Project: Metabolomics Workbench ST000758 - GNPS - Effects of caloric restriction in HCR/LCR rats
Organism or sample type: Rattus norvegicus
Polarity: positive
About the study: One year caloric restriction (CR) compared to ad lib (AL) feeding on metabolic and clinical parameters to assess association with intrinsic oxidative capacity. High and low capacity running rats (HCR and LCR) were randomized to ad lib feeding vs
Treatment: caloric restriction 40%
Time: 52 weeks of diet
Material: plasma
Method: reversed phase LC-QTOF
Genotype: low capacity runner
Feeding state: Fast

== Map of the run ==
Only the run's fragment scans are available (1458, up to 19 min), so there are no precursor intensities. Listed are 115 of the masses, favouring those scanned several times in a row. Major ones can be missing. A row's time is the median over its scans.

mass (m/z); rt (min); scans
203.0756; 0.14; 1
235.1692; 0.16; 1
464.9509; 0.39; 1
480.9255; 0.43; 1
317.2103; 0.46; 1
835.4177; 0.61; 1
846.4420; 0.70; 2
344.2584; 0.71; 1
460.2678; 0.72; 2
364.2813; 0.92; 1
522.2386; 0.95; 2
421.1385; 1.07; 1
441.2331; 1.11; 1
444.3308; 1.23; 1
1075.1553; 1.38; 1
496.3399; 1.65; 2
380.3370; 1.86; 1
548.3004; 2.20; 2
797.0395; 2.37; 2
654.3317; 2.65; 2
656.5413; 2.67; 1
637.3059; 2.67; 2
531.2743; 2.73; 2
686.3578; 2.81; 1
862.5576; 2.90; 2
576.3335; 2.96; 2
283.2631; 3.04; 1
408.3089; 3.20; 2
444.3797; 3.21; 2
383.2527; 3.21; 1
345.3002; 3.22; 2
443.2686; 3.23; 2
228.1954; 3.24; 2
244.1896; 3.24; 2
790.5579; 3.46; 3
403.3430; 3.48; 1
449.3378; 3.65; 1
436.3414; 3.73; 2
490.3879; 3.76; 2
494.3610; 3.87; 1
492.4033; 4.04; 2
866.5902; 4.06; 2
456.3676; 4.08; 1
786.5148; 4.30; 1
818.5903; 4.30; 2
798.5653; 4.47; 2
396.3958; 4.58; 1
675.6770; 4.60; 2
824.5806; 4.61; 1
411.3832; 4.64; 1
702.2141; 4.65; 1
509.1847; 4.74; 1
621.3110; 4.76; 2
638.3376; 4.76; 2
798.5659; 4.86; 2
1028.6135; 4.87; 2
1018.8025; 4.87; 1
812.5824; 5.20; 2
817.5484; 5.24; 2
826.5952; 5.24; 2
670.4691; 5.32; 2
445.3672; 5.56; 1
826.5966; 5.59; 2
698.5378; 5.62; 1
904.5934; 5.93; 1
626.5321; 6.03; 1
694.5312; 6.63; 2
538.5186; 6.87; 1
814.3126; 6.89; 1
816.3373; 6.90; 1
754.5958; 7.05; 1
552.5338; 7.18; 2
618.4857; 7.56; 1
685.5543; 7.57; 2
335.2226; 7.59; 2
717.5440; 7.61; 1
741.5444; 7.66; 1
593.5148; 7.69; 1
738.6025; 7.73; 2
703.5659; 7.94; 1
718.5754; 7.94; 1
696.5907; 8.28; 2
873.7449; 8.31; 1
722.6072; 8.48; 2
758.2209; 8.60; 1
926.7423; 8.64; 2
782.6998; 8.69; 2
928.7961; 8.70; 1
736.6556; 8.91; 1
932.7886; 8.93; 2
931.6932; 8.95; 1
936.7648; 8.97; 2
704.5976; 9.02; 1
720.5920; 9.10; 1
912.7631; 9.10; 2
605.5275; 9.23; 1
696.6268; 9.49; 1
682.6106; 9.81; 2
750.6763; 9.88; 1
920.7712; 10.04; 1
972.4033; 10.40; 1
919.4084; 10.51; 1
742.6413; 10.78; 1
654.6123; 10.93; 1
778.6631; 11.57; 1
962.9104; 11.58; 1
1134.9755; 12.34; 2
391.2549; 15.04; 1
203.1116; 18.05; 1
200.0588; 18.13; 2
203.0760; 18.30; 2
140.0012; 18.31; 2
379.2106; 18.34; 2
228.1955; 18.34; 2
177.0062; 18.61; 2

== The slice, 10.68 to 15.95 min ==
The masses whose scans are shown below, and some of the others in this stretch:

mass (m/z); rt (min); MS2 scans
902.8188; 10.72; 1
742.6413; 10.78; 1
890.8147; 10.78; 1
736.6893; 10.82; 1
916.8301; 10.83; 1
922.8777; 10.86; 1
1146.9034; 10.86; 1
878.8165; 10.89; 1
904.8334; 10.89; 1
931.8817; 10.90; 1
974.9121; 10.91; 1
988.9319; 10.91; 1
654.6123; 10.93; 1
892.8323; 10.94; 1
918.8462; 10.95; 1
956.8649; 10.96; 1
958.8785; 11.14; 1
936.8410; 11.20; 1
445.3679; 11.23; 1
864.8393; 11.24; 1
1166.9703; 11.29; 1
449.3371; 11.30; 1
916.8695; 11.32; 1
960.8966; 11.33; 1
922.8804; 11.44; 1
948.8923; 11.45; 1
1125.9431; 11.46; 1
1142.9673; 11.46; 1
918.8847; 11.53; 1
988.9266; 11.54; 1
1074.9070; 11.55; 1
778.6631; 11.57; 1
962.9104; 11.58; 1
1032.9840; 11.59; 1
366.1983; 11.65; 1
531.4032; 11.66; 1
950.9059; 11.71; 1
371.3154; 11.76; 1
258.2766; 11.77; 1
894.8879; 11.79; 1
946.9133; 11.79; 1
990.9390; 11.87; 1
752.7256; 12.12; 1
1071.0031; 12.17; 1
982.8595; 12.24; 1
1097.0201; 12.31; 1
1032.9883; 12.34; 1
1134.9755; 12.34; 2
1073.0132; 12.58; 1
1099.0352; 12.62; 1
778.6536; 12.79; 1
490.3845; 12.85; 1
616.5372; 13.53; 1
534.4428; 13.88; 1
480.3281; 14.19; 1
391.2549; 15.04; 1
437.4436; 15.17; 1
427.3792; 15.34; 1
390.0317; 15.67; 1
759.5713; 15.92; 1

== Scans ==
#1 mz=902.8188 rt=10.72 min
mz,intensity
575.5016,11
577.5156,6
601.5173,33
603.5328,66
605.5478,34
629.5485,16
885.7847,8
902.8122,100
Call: triacylglycerol; TG 54:3; C57H104O6; [M+NH4]+. Sum composition; the individual chains are not resolved.
Peaks: 575.5016 = C37H67O4+; 601.5173 = C39H69O4+; 603.5328 = C39H71O4+; 605.5478 = C39H73O4+; 629.5485 = C41H73O4+; 902.8122 = C57H108NO6+ precursor

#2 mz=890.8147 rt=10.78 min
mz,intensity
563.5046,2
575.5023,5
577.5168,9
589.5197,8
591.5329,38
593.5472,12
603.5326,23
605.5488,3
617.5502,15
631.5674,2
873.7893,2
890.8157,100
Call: Lipid: TG 53:2 (C56H104O6, [M+NH4]+). Only the total of carbons and double bonds is known.
Peaks: 563.5046 = C36H67O4+; 575.5023 = C37H67O4+; 577.5168 = C37H69O4+; 589.5197 = C38H69O4+; 591.5329 = C38H71O4+; 603.5326 = C39H71O4+; 605.5488 = C39H73O4+; 617.5502 = C40H73O4+; 631.5674 = C41H75O4+; 873.7893 = C56H105O6+ (NH3 lost); 890.8157 = C56H108NO6+ precursor

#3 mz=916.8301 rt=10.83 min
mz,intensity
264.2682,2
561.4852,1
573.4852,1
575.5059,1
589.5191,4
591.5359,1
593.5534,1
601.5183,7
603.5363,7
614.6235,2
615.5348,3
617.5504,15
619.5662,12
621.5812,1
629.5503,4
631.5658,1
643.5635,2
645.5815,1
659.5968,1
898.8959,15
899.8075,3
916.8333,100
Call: Lipid: TG 55:3 (C58H106O6, [M+NH4]+).
Peaks: 264.2682 = C18H34N+; 561.4852 = C36H65O4+; 573.4852 = C37H65O4+; 575.5059 = C37H67O4+; 589.5191 = C38H69O4+; 591.5359 = C38H71O4+; 593.5534 = C38H73O4+; 601.5183 = C39H69O4+; 603.5363 = C39H71O4+; 614.6235 = C42H80NO+; 615.5348 = C40H71O4+; 617.5504 = C40H73O4+; 619.5662 = C40H75O4+; 621.5812 = C40H77O4+; 629.5503 = C41H73O4+; 631.5658 = C41H75O4+; 643.5635 = C42H75O4+; 645.5815 = C42H77O4+; 659.5968 = C43H79O4+; 899.8075 = C58H107O6+ (NH3 lost); 916.8333 = C58H110NO6+ precursor

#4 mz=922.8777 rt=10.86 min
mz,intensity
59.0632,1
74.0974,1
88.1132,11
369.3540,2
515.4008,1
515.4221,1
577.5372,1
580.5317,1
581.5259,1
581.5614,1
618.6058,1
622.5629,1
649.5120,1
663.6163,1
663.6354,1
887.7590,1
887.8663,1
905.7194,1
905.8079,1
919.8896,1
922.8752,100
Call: Ion formula probably C58H116NO6+.
Peaks: 369.3540 = C27H45+; 580.5317 = C36H70NO4+; 922.8752 = C58H116NO6+ precursor

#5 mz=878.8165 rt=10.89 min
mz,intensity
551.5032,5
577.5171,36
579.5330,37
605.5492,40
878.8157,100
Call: triacylglycerol; TG 52:1; C55H104O6; [M+NH4]+.
Peaks: 551.5032 = C35H67O4+; 577.5171 = C37H69O4+; 579.5330 = C37H71O4+; 605.5492 = C39H73O4+; 878.8157 = C55H108NO6+ precursor

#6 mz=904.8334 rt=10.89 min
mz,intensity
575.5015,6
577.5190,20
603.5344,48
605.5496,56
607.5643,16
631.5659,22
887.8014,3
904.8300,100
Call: triacylglycerol; TG 54:2; C57H106O6; [M+NH4]+. Only the total of carbons and double bonds is known.
Peaks: 575.5015 = C37H67O4+; 577.5190 = C37H69O4+; 603.5344 = C39H71O4+; 605.5496 = C39H73O4+; 607.5643 = C39H75O4+; 631.5659 = C41H75O4+; 904.8300 = C57H110NO6+ precursor

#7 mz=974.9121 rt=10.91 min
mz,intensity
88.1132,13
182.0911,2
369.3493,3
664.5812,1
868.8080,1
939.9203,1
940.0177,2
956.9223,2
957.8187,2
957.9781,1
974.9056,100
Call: Ion formula probably C62H120NO6+. A better scan would help confirm this.

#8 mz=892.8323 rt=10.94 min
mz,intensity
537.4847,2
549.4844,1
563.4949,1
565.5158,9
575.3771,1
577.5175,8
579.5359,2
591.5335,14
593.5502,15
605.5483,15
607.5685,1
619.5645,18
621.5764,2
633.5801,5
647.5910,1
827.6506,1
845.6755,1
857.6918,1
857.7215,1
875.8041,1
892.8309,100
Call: [M+NH4]+ of TG 53:1, C56H106O6 (rule-based lipid annotation).
Peaks: 577.5175 = C37H69O4+; 579.5359 = C37H71O4+; 591.5335 = C38H71O4+; 593.5502 = C38H73O4+; 605.5483 = C39H73O4+; 607.5685 = C39H75O4+; 619.5645 = C40H75O4+; 633.5801 = C41H77O4+; 892.8309 = C56H110NO6+ precursor

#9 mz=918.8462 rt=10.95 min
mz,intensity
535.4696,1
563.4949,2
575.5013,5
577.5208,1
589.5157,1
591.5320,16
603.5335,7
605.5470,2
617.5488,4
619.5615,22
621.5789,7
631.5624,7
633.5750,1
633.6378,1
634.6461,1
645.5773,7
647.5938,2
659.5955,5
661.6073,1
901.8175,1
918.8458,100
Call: [M+NH4]+ of TG 55:2, C58H108O6 (rule-based lipid annotation). Sum composition; the individual chains are not resolved.
Peaks: 535.4696 = C34H63O4+; 563.4949 = C35H65NO4+•; 575.5013 = C37H67O4+; 577.5208 = C37H69O4+; 591.5320 = C38H71O4+; 603.5335 = C39H71O4+; 617.5488 = C40H73O4+; 621.5789 = C40H77O4+; 659.5955 = C43H79O4+; 901.8175 = C58H109O6+ (NH3 lost); 918.8458 = C58H112NO6+ precursor

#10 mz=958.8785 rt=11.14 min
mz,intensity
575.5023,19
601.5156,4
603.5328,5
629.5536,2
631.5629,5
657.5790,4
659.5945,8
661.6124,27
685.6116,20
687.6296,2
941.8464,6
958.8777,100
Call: The ion is C61H116NO6+.
Peaks: 575.5023 = C37H67O4+; 603.5328 = C39H71O4+; 629.5536 = C41H73O4+; 631.5629 = C41H75O4+; 657.5790 = C43H77O4+; 659.5945 = C43H79O4+; 661.6124 = C43H81O4+; 685.6116 = C45H81O4+; 687.6296 = C45H83O4+; 958.8777 = C61H116NO6+ precursor

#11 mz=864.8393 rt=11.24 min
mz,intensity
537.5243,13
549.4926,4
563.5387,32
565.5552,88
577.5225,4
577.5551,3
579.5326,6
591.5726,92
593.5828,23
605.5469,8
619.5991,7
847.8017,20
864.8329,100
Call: The ion is C55H110NO5+.
Peaks: 537.5243 = C35H69O3+; 563.5387 = C37H71O3+; 565.5552 = C37H73O3+; 579.5326 = C37H71O4+; 591.5726 = C39H75O3+; 864.8329 = C55H110NO5+ precursor

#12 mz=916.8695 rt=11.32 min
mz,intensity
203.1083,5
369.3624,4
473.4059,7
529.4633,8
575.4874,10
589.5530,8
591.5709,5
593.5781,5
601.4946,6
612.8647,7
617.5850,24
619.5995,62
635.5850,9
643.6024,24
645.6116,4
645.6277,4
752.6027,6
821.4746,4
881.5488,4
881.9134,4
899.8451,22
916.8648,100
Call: C59H114NO5+; most likely C59H110O5 as [M+NH4]+. No structure assigned.
Peaks: 589.5530 = C39H73O3+; 591.5709 = C39H75O3+; 617.5850 = C41H77O3+; 619.5995 = C41H79O3+; 643.6024 = C43H79O3+; 899.8451 = C59H111O5+ (NH3 lost); 916.8648 = C59H114NO5+ precursor

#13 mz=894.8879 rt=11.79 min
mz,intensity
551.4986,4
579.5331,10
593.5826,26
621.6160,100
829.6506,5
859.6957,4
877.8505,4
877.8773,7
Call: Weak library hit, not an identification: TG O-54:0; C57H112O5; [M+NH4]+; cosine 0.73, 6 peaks. Formula: undetermined.

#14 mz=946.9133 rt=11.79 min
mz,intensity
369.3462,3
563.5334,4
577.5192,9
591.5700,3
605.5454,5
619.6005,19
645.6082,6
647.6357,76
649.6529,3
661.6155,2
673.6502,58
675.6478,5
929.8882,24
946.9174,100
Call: C61H120NO5+; most likely C61H116O5 as [M+NH4]+. No structure assigned. Likely class: Glycerolipids.
Peaks: 577.5192 = C37H69O4+; 591.5700 = C39H75O3+; 619.6005 = C41H79O3+; 647.6357 = C43H83O3+; 649.6529 = C43H85O3+; 673.6502 = C45H85O3+; 929.8882 = C61H117O5+ (NH3 lost); 946.9174 = C61H120NO5+ precursor

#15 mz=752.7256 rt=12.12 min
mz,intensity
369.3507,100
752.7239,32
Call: Level 3: CE 24:1 | C51H90O2 | [M+NH4]+. The chain is known only by its carbons and double bonds.
Peaks: 369.3507 = C27H45+; 752.7239 = C51H94NO2+ precursor

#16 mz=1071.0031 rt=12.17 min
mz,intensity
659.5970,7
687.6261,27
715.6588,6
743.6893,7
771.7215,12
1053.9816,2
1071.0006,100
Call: Ion formula probably C69H132NO6+.
Peaks: 659.5970 = C43H79O4+; 687.6261 = C45H83O4+; 715.6588 = C47H87O4+; 743.6893 = C49H91O4+; 771.7215 = C51H95O4+; 1053.9816 = C69H129O6+ (NH3 lost); 1071.0006 = C69H132NO6+ precursor

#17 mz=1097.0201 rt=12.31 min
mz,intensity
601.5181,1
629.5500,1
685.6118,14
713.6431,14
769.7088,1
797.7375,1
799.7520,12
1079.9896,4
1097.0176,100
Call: C71H134NO6+; most likely C71H130O6 as [M+NH4]+. No structure assigned.
Peaks: 629.5500 = C41H73O4+; 685.6118 = C45H81O4+; 713.6431 = C47H85O4+; 769.7088 = C51H93O4+; 797.7375 = C53H97O4+; 799.7520 = C53H99O4+; 1079.9896 = C71H131O6+ (NH3 lost); 1097.0176 = C71H134NO6+ precursor

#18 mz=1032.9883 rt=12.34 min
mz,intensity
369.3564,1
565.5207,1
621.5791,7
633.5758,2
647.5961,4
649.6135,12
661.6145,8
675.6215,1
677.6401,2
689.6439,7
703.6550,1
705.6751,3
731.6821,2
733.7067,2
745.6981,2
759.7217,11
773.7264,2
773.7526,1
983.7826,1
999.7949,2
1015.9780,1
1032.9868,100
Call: The ion is C66H130NO6+. Likely class: Glycerolipids.
Peaks: 621.5791 = C40H77O4+; 647.5961 = C42H79O4+; 649.6135 = C42H81O4+; 661.6145 = C43H81O4+; 689.6439 = C45H85O4+; 705.6751 = C46H89O4+; 731.6821 = C47H89NO4+•; 733.7067 = C48H93O4+; 745.6981 = C48H91NO4+•; 759.7217 = C50H95O4+; 773.7264 = C50H95NO4+•; 1032.9868 = C66H130NO6+ precursor

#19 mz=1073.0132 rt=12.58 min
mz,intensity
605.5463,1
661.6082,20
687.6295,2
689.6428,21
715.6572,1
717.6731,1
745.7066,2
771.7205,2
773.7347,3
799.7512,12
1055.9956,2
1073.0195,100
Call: Ion formula probably C69H134NO6+.
Peaks: 687.6295 = C45H83O4+; 689.6428 = C45H85O4+; 715.6572 = C47H87O4+; 717.6731 = C47H89O4+; 745.7066 = C49H93O4+; 771.7205 = C51H95O4+; 773.7347 = C51H97O4+; 799.7512 = C53H99O4+; 1055.9956 = C69H131O6+ (NH3 lost); 1073.0195 = C69H134NO6+ precursor

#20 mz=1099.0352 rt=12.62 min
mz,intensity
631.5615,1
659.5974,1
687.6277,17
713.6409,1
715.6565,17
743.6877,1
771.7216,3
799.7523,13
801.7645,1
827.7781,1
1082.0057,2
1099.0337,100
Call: C71H136NO6+; most likely C71H132O6 as [M+NH4]+. No structure assigned.
Peaks: 659.5974 = C43H79O4+; 687.6277 = C45H83O4+; 713.6409 = C47H85O4+; 715.6565 = C47H87O4+; 743.6877 = C49H91O4+; 771.7216 = C51H95O4+; 799.7523 = C53H99O4+; 1082.0057 = C71H133O6+ (NH3 lost); 1099.0337 = C71H136NO6+ precursor

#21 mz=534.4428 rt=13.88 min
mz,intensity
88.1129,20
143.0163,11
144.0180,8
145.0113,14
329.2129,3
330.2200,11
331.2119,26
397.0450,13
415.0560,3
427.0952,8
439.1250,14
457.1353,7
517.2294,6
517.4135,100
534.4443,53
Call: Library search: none. Ranked ion formulas (unconfirmed): C35H56N3O+, score 0.20. Fragments with one fitting formula: 88.1129 C5H14N+.

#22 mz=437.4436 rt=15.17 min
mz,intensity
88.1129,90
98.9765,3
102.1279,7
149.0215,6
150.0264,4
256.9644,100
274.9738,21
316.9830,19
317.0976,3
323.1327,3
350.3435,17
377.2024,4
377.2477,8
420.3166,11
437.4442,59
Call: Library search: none. Formula: undetermined. Fragments with one fitting formula: 102.1279 C6H16N+, 88.1129 C5H14N+.

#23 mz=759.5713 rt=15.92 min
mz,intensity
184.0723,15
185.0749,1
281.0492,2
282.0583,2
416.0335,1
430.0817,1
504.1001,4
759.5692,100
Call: The ion is C42H81NO8P+. The selected precursor is its M+1 isotope peak.

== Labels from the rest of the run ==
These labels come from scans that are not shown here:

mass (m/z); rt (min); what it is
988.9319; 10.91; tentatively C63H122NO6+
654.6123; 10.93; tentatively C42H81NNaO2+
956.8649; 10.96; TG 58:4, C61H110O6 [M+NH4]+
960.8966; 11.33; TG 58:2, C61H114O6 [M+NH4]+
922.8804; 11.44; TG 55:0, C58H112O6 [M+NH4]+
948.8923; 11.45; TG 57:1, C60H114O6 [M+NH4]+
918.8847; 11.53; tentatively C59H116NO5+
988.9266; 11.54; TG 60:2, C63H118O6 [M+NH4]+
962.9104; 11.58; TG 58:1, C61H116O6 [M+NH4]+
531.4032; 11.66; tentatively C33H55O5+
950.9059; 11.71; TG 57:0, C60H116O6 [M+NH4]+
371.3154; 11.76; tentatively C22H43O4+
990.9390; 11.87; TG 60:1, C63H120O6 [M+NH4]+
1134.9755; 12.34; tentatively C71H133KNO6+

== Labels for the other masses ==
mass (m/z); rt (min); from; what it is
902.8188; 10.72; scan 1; TG 54:3, C57H104O6 [M+NH4]+
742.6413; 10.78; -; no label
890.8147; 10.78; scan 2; TG 53:2, C56H104O6 [M+NH4]+
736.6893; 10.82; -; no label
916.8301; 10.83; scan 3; TG 55:3, C58H106O6 [M+NH4]+
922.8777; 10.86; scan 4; tentatively C58H116NO6+
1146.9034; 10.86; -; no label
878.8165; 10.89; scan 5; TG 52:1, C55H104O6 [M+NH4]+
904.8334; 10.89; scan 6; TG 54:2, C57H106O6 [M+NH4]+
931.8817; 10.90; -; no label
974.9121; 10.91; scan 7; tentatively C62H120NO6+
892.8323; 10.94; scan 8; TG 53:1, C56H106O6 [M+NH4]+
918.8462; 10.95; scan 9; TG 55:2, C58H108O6 [M+NH4]+
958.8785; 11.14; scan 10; C61H116NO6+
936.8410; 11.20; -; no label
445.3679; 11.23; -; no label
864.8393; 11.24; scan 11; C55H110NO5+
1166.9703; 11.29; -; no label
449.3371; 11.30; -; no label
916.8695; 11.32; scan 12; probably C59H110O5 [M+NH4]+
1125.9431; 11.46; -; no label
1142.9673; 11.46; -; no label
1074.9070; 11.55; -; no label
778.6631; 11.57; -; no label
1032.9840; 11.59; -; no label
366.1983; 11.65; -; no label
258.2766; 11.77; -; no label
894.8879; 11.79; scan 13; no label
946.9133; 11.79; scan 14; probably C61H116O5 [M+NH4]+
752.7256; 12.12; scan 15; CE 24:1, C51H90O2 [M+NH4]+
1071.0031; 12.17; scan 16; tentatively C69H132NO6+
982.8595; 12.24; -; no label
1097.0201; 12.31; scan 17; probably C71H130O6 [M+NH4]+
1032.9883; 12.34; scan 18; C66H130NO6+
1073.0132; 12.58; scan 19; tentatively C69H134NO6+
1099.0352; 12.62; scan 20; probably C71H132O6 [M+NH4]+
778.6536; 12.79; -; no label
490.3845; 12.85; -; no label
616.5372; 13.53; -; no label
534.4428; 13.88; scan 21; no label
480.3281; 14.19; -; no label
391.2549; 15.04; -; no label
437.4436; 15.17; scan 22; no label
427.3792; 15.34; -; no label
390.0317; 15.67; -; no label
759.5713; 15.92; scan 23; perhaps an isotope peak of C42H81NO8P+